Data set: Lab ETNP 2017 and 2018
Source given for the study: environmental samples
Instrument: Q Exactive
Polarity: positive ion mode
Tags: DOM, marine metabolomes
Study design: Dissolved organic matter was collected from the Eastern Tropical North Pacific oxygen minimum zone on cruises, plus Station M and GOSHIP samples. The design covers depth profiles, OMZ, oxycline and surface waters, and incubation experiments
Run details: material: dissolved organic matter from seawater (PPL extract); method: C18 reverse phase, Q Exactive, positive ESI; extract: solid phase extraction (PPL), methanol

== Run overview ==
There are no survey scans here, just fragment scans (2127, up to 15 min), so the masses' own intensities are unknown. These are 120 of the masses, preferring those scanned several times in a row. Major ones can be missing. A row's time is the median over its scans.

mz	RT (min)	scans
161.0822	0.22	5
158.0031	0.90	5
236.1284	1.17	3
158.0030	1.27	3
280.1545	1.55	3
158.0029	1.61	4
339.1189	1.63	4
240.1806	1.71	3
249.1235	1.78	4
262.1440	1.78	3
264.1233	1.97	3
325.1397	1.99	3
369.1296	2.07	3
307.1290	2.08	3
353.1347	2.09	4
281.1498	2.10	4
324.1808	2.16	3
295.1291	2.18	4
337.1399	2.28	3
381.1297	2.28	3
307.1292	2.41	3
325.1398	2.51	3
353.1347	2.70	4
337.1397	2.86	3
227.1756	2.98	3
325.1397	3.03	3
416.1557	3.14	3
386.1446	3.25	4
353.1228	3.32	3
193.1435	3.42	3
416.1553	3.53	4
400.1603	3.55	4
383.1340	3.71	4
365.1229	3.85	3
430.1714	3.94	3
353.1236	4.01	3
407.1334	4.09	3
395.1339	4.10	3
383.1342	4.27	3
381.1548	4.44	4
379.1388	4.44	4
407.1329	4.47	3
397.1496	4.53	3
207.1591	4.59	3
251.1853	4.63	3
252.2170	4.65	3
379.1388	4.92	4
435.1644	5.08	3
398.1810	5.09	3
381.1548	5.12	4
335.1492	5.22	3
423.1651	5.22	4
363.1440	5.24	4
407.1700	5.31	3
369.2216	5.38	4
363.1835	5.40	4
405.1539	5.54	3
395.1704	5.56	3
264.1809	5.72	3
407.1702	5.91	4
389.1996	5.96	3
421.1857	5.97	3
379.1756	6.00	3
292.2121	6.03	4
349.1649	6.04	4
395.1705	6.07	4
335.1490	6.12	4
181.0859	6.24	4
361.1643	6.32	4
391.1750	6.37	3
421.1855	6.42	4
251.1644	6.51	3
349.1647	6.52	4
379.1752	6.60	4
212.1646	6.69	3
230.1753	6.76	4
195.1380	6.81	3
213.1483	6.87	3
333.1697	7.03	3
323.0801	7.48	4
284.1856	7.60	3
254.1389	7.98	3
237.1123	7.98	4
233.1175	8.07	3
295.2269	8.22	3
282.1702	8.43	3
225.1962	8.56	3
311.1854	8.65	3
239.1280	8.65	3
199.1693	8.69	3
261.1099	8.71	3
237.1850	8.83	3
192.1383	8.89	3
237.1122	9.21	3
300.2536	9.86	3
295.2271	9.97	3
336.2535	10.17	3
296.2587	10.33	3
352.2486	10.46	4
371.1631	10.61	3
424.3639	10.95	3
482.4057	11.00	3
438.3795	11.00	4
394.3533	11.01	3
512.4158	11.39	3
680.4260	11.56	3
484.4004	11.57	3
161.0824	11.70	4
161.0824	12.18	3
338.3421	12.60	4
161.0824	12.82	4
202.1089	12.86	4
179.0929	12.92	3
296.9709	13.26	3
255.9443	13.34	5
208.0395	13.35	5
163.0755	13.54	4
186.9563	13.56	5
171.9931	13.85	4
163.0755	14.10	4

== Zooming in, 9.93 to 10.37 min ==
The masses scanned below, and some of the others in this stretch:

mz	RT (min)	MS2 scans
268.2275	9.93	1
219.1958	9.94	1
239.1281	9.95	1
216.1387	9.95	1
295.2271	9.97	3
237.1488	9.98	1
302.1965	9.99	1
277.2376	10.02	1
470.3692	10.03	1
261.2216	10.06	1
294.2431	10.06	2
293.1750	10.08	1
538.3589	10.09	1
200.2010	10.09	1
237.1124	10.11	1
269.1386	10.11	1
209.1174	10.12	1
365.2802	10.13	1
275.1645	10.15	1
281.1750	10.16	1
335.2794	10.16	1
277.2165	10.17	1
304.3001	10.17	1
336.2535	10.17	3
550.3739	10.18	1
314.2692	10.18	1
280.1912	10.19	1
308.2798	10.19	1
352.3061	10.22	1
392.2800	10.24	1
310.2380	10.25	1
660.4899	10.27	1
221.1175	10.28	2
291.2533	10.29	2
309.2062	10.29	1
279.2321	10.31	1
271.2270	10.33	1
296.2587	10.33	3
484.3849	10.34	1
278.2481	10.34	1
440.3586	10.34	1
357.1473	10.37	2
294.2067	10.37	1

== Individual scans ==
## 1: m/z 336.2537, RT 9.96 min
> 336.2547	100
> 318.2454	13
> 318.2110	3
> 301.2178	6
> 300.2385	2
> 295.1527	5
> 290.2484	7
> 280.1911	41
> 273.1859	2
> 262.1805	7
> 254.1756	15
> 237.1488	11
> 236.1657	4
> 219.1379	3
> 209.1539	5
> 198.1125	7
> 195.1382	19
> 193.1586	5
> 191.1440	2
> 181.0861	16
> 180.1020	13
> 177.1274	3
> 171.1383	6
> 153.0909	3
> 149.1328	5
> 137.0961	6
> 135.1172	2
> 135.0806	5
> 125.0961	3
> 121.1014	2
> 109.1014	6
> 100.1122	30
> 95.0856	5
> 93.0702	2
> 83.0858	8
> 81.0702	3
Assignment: Ion formula C20H34NO3+; adduct and structure open. Confidence 1.00.
Fragment ions: 336.2547: C20H34NO3+ precursor; 290.2484: C19H32NO+; 280.1911: C16H26NO3+; 273.1859: C18H25O2+; 262.1805: C16H24NO2+; 254.1756: C14H24NO3+; 237.1488: C14H21O3+; 236.1657: C14H22NO2+; 219.1379: C14H19O2+; 209.1539: C13H21O2+; 198.1125: C10H16NO3+; 195.1382: C12H19O2+; 193.1586: C13H21O+; 191.1440: C13H19O+; 181.0861: C10H13O3+; 180.1020: C10H14NO2+; 177.1274: C12H17O+; 171.1383: C10H19O2+; 153.0909: C9H13O2+; 149.1328: C11H17+; 137.0961: C9H13O+; 135.1172: C10H15+; 135.0806: C9H11O+; 125.0961: C8H13O+; 121.1014: C9H13+; 109.1014: C8H13+; 100.1122: C6H14N+; 95.0856: C7H11+; 93.0702: C7H9+; 83.0858: C6H11+; 81.0702: C6H9+

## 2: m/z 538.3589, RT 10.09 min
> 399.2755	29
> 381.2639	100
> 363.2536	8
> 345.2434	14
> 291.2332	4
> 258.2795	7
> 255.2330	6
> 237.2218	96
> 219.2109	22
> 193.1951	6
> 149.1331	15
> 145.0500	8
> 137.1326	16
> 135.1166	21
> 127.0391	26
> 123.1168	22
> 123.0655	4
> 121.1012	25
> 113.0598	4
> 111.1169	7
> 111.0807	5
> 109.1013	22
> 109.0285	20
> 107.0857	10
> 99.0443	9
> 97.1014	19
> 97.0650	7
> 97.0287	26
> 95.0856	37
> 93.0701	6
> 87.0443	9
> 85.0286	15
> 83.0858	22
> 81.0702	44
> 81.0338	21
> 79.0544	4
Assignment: By mass alone: 149.1331 C11H17+, 145.0500 C6H9O4+, 137.1326 C10H17+, 135.1166 C10H15+, 127.0391 C6H7O3+, 123.1168 C9H15+, 121.1012 C9H13+, 111.1169 C8H15+, 111.0807 C7H11O+, 109.1013 C8H13+, 109.0285 C6H5O2+, 107.0857 C8H11+, 99.0443 C5H7O2+, 97.1014 C7H13+, 97.0650 C6H9O+, 97.0287 C5H5O2+, 95.0856 C7H11+, 93.0701 C7H9+, 87.0443 C4H7O2+, 85.0286 C4H5O2+, 83.0858 C6H11+, 81.0702 C6H9+, 81.0338 C5H5O+.

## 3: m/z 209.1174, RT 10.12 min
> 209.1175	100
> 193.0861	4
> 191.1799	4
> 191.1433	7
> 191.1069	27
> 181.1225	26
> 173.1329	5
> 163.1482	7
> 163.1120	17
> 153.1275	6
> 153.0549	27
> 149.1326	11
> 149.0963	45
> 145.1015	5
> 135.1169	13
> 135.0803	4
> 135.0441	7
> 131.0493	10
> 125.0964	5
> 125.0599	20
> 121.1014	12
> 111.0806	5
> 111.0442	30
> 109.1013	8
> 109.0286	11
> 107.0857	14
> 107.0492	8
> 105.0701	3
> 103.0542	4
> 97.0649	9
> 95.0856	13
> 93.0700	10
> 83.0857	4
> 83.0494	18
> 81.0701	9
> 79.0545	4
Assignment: Ion formula C12H17O3+; adduct and structure open. Confidence 1.00.
Fragment ions: 209.1175: C12H17O3+ precursor; 193.0861: C11H13O3+; 191.1069: C12H15O2+; 181.1225: C11H17O2+; 163.1120: C11H15O+; 153.1275: C10H17O+; 153.0549: C8H9O3+; 149.0963: C10H13O+; 145.1015: C11H13+; 135.1169: C10H15+; 135.0803: C9H11O+; 135.0441: C8H7O2+; 131.0493: C9H7O+; 125.0964: C8H13O+; 125.0599: C7H9O2+; 121.1014: C9H13+; 111.0806: C7H11O+; 111.0442: C6H7O2+; 109.1013: C8H13+; 109.0286: C6H5O2+; 107.0857: C8H11+; 107.0492: C7H7O+; 105.0701: C8H9+; 103.0542: C8H7+; 97.0649: C6H9O+; 95.0856: C7H11+; 93.0700: C7H9+; 83.0857: C6H11+; 83.0494: C5H7O+; 81.0701: C6H9+; 79.0545: C6H7+

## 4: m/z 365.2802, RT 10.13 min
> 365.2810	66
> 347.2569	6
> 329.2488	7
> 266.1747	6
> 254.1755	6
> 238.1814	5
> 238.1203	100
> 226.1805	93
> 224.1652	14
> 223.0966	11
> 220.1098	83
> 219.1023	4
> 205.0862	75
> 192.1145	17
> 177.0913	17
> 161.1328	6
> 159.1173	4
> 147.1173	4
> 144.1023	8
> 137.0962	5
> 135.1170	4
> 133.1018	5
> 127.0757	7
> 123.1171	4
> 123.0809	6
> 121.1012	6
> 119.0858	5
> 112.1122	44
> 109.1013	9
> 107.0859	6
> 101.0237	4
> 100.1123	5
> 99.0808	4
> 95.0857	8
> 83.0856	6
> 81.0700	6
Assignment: By mass alone: 161.1328 C12H17+, 144.1023 C7H14NO2+, 137.0962 C9H13O+, 127.0757 C7H11O2+, 123.0809 C8H11O+, 121.1012 C9H13+, 112.1122 C7H14N+, 109.1013 C8H13+, 107.0859 C8H11+, 95.0857 C7H11+, 83.0856 C6H11+, 81.0700 C6H9+.

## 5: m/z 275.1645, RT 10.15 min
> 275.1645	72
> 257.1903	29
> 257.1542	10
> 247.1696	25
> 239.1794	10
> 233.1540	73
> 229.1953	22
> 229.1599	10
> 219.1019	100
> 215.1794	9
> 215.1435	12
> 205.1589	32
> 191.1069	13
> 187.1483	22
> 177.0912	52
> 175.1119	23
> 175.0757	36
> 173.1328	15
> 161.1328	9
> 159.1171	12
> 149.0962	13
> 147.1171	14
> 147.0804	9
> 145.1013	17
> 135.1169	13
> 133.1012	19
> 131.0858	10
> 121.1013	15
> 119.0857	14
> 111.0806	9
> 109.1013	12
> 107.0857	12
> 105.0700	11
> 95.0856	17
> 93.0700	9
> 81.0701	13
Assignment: Ion formula C17H23O3+; adduct and structure open. Confidence 0.99.
Fragment ions: 275.1645: C17H23O3+ precursor; 257.1542: C17H21O2+; 247.1696: C16H23O2+; 233.1540: C15H21O2+; 229.1599: C16H21O+; 219.1019: C13H15O3+; 215.1435: C15H19O+; 205.1589: C14H21O+; 191.1069: C12H15O2+; 187.1483: C14H19+; 177.0912: C11H13O2+; 175.1119: C12H15O+; 175.0757: C11H11O2+; 173.1328: C13H17+; 161.1328: C12H17+; 159.1171: C12H15+; 149.0962: C10H13O+; 147.1171: C11H15+; 147.0804: C10H11O+; 145.1013: C11H13+; 135.1169: C10H15+; 133.1012: C10H13+; 131.0858: C10H11+; 121.1013: C9H13+; 119.0857: C9H11+; 111.0806: C7H11O+; 109.1013: C8H13+; 107.0857: C8H11+; 105.0700: C8H9+; 95.0856: C7H11+; 93.0700: C7H9+; 81.0701: C6H9+

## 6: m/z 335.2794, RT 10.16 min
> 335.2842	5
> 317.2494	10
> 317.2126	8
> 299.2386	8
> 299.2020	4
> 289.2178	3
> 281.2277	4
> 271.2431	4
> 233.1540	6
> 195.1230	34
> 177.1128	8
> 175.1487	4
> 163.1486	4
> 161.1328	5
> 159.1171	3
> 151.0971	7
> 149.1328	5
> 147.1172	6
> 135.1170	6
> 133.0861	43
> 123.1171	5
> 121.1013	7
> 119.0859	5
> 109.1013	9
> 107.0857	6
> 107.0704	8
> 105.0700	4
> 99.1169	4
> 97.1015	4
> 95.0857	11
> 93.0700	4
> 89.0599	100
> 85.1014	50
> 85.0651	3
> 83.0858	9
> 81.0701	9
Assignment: C18H39O5+; most likely C18H38O5 as [M+H]+. No structure assigned. Confidence 0.95. Likely class: Organooxygen compounds.
Fragment ions: 195.1230: C8H19O5+; 163.1486: C12H19+; 161.1328: C12H17+; 151.0971: C6H15O4+; 149.1328: C11H17+; 147.1172: C11H15+; 135.1170: C10H15+; 123.1171: C9H15+; 121.1013: C9H13+; 119.0859: C9H11+; 109.1013: C8H13+; 107.0857: C8H11+; 107.0704: C4H11O3+; 105.0700: C8H9+; 97.1015: C7H13+; 95.0857: C7H11+; 93.0700: C7H9+; 85.1014: C6H13+; 83.0858: C6H11+; 81.0701: C6H9+

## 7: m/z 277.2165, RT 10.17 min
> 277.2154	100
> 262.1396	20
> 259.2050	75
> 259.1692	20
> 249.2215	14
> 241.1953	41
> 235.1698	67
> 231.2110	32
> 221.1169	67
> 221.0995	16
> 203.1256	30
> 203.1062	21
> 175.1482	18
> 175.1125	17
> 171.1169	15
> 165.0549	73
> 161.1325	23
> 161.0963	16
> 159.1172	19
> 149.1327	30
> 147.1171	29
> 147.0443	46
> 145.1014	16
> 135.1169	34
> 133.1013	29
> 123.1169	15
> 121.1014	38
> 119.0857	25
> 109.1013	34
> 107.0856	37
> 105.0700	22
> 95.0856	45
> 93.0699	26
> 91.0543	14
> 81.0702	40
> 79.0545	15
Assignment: Ion formula C18H29O2+; adduct and structure open. Confidence 1.00.
Fragment ions: 277.2154: C18H29O2+ precursor; 259.2050: C18H27O+; 249.2215: C17H29O+; 241.1953: C18H25+; 235.1698: C15H23O2+; 231.2110: C17H27+; 175.1482: C13H19+; 175.1125: C12H15O+; 161.1325: C12H17+; 161.0963: C11H13O+; 159.1172: C12H15+; 149.1327: C11H17+; 147.1171: C11H15+; 145.1014: C11H13+; 135.1169: C10H15+; 133.1013: C10H13+; 123.1169: C9H15+; 121.1014: C9H13+; 119.0857: C9H11+; 109.1013: C8H13+; 107.0856: C8H11+; 105.0700: C8H9+; 95.0856: C7H11+; 93.0699: C7H9+; 91.0543: C7H7+; 81.0702: C6H9+; 79.0545: C6H7+

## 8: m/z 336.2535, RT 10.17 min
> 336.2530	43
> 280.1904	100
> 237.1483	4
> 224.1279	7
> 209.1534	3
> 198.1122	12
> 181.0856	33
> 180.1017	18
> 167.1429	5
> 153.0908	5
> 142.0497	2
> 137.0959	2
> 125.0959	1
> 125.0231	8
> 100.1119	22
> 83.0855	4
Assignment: C20H34NO3+; most likely C20H33NO3 as [M+H]+. No structure assigned. Confidence 0.97.
Fragment ions: 336.2530: C20H34NO3+ precursor; 280.1904: C16H26NO3+; 224.1279: C12H18NO3+; 198.1122: C10H16NO3+; 181.0856: C10H13O3+; 180.1017: C10H14NO2+; 167.1429: C11H19O+; 153.0908: C9H13O2+; 125.0231: C6H5O3+; 100.1119: C6H14N+

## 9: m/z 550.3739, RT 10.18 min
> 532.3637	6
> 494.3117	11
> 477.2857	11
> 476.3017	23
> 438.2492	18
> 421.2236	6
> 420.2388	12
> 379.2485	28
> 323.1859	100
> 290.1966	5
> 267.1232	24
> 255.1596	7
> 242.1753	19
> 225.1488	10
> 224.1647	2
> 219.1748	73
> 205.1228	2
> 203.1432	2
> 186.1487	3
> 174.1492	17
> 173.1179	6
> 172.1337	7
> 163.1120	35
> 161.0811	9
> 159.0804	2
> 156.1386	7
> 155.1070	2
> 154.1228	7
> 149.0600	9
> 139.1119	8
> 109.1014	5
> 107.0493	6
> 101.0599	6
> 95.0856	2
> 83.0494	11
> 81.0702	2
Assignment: Ion formula C31H52NO7+; adduct and structure open. Confidence 0.95.
Fragment ions: 532.3637: C31H50NO6+; 494.3117: C27H44NO7+; 477.2857: C27H41O7+; 476.3017: C27H42NO6+; 438.2492: C23H36NO7+; 421.2236: C23H33O7+; 420.2388: C23H34NO6+; 379.2485: C22H35O5+; 323.1859: C18H27O5+; 290.1966: C14H28NO5+; 267.1232: C14H19O5+; 255.1596: C14H23O4+; 242.1753: C13H24NO3+; 225.1488: C13H21O3+; 219.1748: C15H23O+; 174.1492: C9H20NO2+; 173.1179: C9H17O3+; 172.1337: C9H18NO2+; 163.1120: C11H15O+; 161.0811: C7H13O4+; 156.1386: C9H18NO+; 154.1228: C9H16NO+; 149.0600: C9H9O2+; 139.1119: C9H15O+; 109.1014: C8H13+; 107.0493: C7H7O+; 101.0599: C5H9O2+; 83.0494: C5H7O+

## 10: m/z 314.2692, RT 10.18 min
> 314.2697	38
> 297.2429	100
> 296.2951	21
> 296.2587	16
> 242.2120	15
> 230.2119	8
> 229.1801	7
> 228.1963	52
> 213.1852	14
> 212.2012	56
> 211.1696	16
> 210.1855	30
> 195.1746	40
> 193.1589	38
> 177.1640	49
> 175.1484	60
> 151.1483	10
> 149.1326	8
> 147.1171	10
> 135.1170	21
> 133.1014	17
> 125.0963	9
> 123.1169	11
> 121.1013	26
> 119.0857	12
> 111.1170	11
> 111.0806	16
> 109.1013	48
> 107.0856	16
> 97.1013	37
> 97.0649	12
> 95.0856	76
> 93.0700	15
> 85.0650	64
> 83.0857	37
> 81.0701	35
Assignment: Ion formula C18H36NO3+; adduct and structure open. Confidence 0.97.
Fragment ions: 314.2697: C18H36NO3+ precursor; 297.2429: C18H33O3+; 296.2587: C18H34NO2+; 242.2120: C14H28NO2+; 230.2119: C13H28NO2+; 229.1801: C13H25O3+; 228.1963: C13H26NO2+; 213.1852: C13H25O2+; 212.2012: C13H26NO+; 211.1696: C13H23O2+; 210.1855: C13H24NO+; 195.1746: C13H23O+; 151.1483: C11H19+; 149.1326: C11H17+; 147.1171: C11H15+; 135.1170: C10H15+; 133.1014: C10H13+; 125.0963: C8H13O+; 123.1169: C9H15+; 121.1013: C9H13+; 119.0857: C9H11+; 111.1170: C8H15+; 111.0806: C7H11O+; 109.1013: C8H13+; 107.0856: C8H11+; 97.1013: C7H13+; 97.0649: C6H9O+; 95.0856: C7H11+; 93.0700: C7H9+; 85.0650: C5H9O+; 83.0857: C6H11+; 81.0701: C6H9+

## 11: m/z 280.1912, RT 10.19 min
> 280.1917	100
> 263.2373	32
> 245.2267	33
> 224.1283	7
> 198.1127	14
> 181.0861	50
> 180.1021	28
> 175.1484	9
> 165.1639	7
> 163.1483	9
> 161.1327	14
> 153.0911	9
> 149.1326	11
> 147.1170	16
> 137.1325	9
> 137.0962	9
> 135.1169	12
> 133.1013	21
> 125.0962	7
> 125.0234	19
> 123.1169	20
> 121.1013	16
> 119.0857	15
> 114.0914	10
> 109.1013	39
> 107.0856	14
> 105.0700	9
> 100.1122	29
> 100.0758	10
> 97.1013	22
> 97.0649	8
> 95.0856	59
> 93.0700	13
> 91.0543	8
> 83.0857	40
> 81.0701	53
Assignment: Ion formula C16H26NO3+; adduct and structure open. Confidence 0.99.
Fragment ions: 280.1917: C16H26NO3+ precursor; 224.1283: C12H18NO3+; 198.1127: C10H16NO3+; 181.0861: C10H13O3+; 180.1021: C10H14NO2+; 175.1484: C13H19+; 165.1639: C12H21+; 163.1483: C12H19+; 161.1327: C12H17+; 153.0911: C9H13O2+; 149.1326: C11H17+; 147.1170: C11H15+; 137.1325: C10H17+; 137.0962: C9H13O+; 135.1169: C10H15+; 133.1013: C10H13+; 125.0962: C8H13O+; 125.0234: C6H5O3+; 123.1169: C9H15+; 121.1013: C9H13+; 119.0857: C9H11+; 114.0914: C6H12NO+; 109.1013: C8H13+; 107.0856: C8H11+; 105.0700: C8H9+; 100.1122: C6H14N+; 100.0758: C5H10NO+; 97.1013: C7H13+; 97.0649: C6H9O+; 95.0856: C7H11+; 93.0700: C7H9+; 91.0543: C7H7+; 83.0857: C6H11+; 81.0701: C6H9+

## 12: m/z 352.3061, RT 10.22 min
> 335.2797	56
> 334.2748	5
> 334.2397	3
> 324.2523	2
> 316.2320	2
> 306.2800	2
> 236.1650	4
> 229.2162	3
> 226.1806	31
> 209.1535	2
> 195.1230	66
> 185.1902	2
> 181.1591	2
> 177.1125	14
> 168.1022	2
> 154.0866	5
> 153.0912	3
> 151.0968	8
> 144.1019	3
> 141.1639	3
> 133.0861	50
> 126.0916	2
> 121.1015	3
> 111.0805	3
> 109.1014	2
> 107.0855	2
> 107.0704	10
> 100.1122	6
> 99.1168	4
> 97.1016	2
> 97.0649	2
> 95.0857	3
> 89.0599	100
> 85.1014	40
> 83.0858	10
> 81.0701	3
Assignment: Comes out with scan 6, and together they fit one molecule, C18H38O5, as [M+H]+ there and [M+NH4]+ here. The ion is then C18H42NO5+.
Structure candidates for C18H38O5 [M+NH4]+, most likely first: 2-[2-[2-(2-decoxyethoxy)ethoxy]ethoxy]ethanol, CCCCCCCCCCOCCOCCOCCOCCO, p=0.37; 2-[2-[2-[2-(8-methylnonoxy)ethoxy]ethoxy]ethoxy]ethanol, CC(C)CCCCCCCOCCOCCOCCOCCO, p=0.05; other, p=0.58
Fragment ions: 335.2797: C18H39O5+; 195.1230: C8H19O5+; 151.0968: C6H15O4+; 107.0704: C4H11O3+; 85.1014: C6H13+; 83.0858: C6H11+

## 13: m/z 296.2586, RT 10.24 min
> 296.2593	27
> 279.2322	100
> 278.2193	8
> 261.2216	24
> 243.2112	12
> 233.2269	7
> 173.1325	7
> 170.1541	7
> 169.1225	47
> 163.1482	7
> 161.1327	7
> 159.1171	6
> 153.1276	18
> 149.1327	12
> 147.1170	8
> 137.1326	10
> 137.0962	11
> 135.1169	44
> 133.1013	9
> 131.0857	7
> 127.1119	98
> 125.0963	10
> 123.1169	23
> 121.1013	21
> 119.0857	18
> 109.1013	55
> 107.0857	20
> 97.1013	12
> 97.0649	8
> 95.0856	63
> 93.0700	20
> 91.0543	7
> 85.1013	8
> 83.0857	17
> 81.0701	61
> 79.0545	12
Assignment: Ion formula C18H34NO2+; adduct and structure open. Confidence 1.00. Likely class: Fatty Acyls.
Fragment ions: 296.2593: C18H34NO2+ precursor; 279.2322: C18H31O2+; 261.2216: C18H29O+; 243.2112: C18H27+; 233.2269: C17H29+; 170.1541: C10H20NO+; 169.1225: C10H17O2+; 163.1482: C12H19+; 161.1327: C12H17+; 159.1171: C12H15+; 153.1276: C10H17O+; 149.1327: C11H17+; 147.1170: C11H15+; 137.1326: C10H17+; 137.0962: C9H13O+; 135.1169: C10H15+; 133.1013: C10H13+; 131.0857: C10H11+; 127.1119: C8H15O+; 125.0963: C8H13O+; 123.1169: C9H15+; 121.1013: C9H13+; 119.0857: C9H11+; 109.1013: C8H13+; 107.0857: C8H11+; 97.1013: C7H13+; 97.0649: C6H9O+; 95.0856: C7H11+; 93.0700: C7H9+; 91.0543: C7H7+; 85.1013: C6H13+; 83.0857: C6H11+; 81.0701: C6H9+; 79.0545: C6H7+

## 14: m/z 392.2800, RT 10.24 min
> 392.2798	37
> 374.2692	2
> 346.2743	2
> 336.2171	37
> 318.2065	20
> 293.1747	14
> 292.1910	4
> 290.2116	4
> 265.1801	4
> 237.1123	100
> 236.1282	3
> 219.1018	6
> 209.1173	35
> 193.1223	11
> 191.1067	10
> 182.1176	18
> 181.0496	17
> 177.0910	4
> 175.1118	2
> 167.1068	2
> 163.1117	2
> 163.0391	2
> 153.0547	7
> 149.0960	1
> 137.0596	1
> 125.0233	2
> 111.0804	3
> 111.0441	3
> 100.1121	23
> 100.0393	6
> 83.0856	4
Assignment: C23H38NO4+; most likely C23H37NO4 as [M+H]+. No structure assigned. Confidence 0.87.
Fragment ions: 392.2798: C23H38NO4+ precursor; 336.2171: C19H30NO4+; 318.2065: C19H28NO3+; 293.1747: C17H25O4+; 292.1910: C17H26NO3+; 265.1801: C16H25O3+; 237.1123: C13H17O4+; 219.1018: C13H15O3+; 209.1173: C12H17O3+; 193.1223: C12H17O2+; 191.1067: C12H15O2+; 182.1176: C10H16NO2+; 181.0496: C9H9O4+; 153.0547: C8H9O3+; 100.1121: C6H14N+; 100.0393: C4H6NO2+

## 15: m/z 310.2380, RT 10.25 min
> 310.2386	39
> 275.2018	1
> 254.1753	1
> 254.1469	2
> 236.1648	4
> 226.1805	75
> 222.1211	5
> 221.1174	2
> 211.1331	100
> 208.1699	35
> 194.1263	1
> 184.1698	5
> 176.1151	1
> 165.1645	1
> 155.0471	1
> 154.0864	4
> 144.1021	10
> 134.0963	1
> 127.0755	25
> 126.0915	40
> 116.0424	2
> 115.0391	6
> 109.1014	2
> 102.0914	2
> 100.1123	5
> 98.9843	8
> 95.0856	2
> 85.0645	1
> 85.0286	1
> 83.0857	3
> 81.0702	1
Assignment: C18H32NO3+; most likely C18H31NO3 as [M+H]+. No structure assigned. Confidence 0.94.
Fragment ions: 310.2386: C18H32NO3+ precursor; 226.1805: C13H24NO2+; 211.1331: C12H19O3+; 208.1699: C13H22NO+; 184.1698: C11H22NO+; 144.1021: C7H14NO2+; 127.0755: C7H11O2+; 126.0915: C7H12NO+; 115.0391: C5H7O3+; 100.1123: C6H14N+

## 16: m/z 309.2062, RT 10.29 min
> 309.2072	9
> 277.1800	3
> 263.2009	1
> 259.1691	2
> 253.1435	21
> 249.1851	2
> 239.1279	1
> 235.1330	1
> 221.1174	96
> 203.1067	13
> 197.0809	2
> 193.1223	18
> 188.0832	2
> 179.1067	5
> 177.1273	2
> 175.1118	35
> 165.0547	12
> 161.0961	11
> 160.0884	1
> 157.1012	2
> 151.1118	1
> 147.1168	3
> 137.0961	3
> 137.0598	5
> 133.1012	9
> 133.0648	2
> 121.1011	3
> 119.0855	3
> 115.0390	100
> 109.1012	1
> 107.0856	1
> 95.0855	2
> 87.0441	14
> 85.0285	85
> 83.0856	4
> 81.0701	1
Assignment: C18H29O4+; most likely C18H28O4 as [M+H]+. No structure assigned. Confidence 0.84.
Fragment ions: 309.2072: C18H29O4+ precursor; 253.1435: C14H21O4+; 221.1174: C13H17O3+; 193.1223: C12H17O2+; 179.1067: C11H15O2+; 175.1118: C12H15O+; 165.0547: C9H9O3+; 161.0961: C11H13O+; 137.0598: C8H9O2+; 133.1012: C10H13+; 115.0390: C5H7O3+; 87.0441: C4H7O2+; 85.0285: C4H5O2+

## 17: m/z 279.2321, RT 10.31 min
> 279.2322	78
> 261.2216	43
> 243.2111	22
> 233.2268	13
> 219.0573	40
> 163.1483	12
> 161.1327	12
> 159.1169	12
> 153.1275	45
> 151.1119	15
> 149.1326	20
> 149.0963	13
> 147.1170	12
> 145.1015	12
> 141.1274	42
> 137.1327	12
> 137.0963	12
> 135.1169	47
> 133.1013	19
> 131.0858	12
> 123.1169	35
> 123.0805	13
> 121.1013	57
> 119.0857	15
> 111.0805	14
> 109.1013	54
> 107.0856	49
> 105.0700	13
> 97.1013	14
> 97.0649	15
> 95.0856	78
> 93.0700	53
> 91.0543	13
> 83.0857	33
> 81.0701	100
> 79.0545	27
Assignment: Ion formula C18H31O2+; adduct and structure open. Confidence 1.00. Likely class: Fatty Acyls.
Fragment ions: 279.2322: C18H31O2+ precursor; 261.2216: C18H29O+; 243.2111: C18H27+; 233.2268: C17H29+; 163.1483: C12H19+; 161.1327: C12H17+; 153.1275: C10H17O+; 151.1119: C10H15O+; 149.1326: C11H17+; 149.0963: C10H13O+; 147.1170: C11H15+; 145.1015: C11H13+; 141.1274: C9H17O+; 137.1327: C10H17+; 137.0963: C9H13O+; 135.1169: C10H15+; 133.1013: C10H13+; 131.0858: C10H11+; 123.1169: C9H15+; 123.0805: C8H11O+; 121.1013: C9H13+; 119.0857: C9H11+; 111.0805: C7H11O+; 109.1013: C8H13+; 107.0856: C8H11+; 105.0700: C8H9+; 97.1013: C7H13+; 97.0649: C6H9O+; 95.0856: C7H11+; 93.0700: C7H9+; 91.0543: C7H7+; 83.0857: C6H11+; 81.0701: C6H9+; 79.0545: C6H7+

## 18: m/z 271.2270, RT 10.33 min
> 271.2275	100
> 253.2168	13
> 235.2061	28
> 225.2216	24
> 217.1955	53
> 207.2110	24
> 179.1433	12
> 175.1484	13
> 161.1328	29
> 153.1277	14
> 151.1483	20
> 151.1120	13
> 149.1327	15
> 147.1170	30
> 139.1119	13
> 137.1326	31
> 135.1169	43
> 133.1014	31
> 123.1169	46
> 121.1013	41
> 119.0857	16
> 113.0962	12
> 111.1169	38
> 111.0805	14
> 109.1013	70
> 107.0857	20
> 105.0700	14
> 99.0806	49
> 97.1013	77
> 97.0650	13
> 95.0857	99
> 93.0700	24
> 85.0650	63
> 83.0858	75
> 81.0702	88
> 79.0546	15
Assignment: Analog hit: 12-Hydroxy lauric acid | O=C(O)CCCCCCCCCCCO | [M+H]+ | delta +54.0470 | +C4H6. So [M+H]+ of C16H30O3. The scaffold is a hypothesis.
Fragment ions: 271.2275: C16H31O3+ precursor; 253.2168: C16H29O2+; 235.2061: C16H27O+; 217.1955: C16H25+; 175.1484: C13H19+; 153.1277: C10H17O+; 151.1483: C11H19+; 149.1327: C11H17+; 147.1170: C11H15+; 139.1119: C9H15O+; 137.1326: C10H17+; 135.1169: C10H15+; 133.1014: C10H13+; 123.1169: C9H15+; 121.1013: C9H13+; 113.0962: C7H13O+; 111.1169: C8H15+; 111.0805: C7H11O+; 109.1013: C8H13+; 107.0857: C8H11+; 99.0806: C6H11O+; 97.1013: C7H13+; 97.0650: C6H9O+; 95.0857: C7H11+; 93.0700: C7H9+; 85.0650: C5H9O+; 83.0858: C6H11+; 81.0702: C6H9+; 79.0546: C6H7+

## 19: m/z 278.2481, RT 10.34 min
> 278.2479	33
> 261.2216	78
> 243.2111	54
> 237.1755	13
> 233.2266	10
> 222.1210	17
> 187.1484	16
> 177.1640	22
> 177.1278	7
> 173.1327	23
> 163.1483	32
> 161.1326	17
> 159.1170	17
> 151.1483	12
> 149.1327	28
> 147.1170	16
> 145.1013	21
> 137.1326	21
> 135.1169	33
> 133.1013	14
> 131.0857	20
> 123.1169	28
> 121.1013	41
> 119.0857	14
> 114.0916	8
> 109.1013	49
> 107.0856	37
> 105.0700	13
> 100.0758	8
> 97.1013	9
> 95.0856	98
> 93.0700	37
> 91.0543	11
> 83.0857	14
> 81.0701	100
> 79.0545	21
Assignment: Ion formula C18H32NO+; adduct and structure open. Confidence 0.96.
Fragment ions: 278.2479: C18H32NO+ precursor; 261.2216: C18H29O+; 243.2111: C18H27+; 233.2266: C17H29+; 177.1640: C13H21+; 177.1278: C12H17O+; 163.1483: C12H19+; 161.1326: C12H17+; 151.1483: C11H19+; 149.1327: C11H17+; 147.1170: C11H15+; 145.1013: C11H13+; 137.1326: C10H17+; 135.1169: C10H15+; 133.1013: C10H13+; 131.0857: C10H11+; 123.1169: C9H15+; 121.1013: C9H13+; 119.0857: C9H11+; 114.0916: C6H12NO+; 109.1013: C8H13+; 107.0856: C8H11+; 105.0700: C8H9+; 100.0758: C5H10NO+; 97.1013: C7H13+; 95.0856: C7H11+; 93.0700: C7H9+; 91.0543: C7H7+; 83.0857: C6H11+; 81.0701: C6H9+; 79.0545: C6H7+

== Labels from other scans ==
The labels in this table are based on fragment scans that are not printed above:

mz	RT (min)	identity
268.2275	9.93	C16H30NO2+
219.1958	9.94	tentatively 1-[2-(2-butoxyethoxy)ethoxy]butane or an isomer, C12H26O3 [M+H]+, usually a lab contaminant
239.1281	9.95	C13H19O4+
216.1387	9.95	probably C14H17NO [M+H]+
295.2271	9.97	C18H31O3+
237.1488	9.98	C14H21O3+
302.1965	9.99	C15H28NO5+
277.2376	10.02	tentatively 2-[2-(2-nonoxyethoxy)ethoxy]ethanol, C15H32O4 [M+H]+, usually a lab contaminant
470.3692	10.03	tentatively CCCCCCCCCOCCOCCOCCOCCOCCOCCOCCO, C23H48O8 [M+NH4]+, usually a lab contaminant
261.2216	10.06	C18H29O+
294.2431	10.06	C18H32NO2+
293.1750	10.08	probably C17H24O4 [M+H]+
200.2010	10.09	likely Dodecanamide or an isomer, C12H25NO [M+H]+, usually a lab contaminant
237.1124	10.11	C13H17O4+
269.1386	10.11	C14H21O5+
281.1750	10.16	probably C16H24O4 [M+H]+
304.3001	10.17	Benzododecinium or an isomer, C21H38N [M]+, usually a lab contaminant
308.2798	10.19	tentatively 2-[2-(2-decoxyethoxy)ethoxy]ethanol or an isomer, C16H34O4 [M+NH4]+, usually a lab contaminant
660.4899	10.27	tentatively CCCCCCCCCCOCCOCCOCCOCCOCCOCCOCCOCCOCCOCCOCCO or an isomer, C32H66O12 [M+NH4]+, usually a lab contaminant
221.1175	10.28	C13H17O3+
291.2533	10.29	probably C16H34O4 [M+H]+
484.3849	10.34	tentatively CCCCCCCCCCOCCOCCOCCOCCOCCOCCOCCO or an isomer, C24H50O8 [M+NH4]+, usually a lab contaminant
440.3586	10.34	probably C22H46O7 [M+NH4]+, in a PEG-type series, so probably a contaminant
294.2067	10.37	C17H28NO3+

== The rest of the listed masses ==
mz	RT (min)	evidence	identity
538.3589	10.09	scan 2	unknown
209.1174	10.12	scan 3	C12H17O3+
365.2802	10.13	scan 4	unknown
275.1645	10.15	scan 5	C17H23O3+
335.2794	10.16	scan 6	probably C18H38O5 [M+H]+
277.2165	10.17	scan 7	C18H29O2+
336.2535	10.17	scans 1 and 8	probably C20H33NO3 [M+H]+
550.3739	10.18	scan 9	C31H52NO7+
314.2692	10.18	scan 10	C18H36NO3+
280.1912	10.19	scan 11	C16H26NO3+
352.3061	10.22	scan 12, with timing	probably [M+NH4]+ of the molecule that gives 335.2794 (C18H38O5)
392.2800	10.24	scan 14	probably C23H37NO4 [M+H]+
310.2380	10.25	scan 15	probably C18H31NO3 [M+H]+
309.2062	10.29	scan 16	probably C18H28O4 [M+H]+
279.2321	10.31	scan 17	C18H31O2+
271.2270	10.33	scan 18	probably C16H30O3 [M+H]+
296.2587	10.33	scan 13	C18H34NO2+
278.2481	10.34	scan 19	C18H32NO+
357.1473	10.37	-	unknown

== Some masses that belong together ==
- At 10.16 min, 2 masses probably come from one molecule, C18H38O5: 335.2794 [M+H]+ and 352.3061 [M+NH4]+.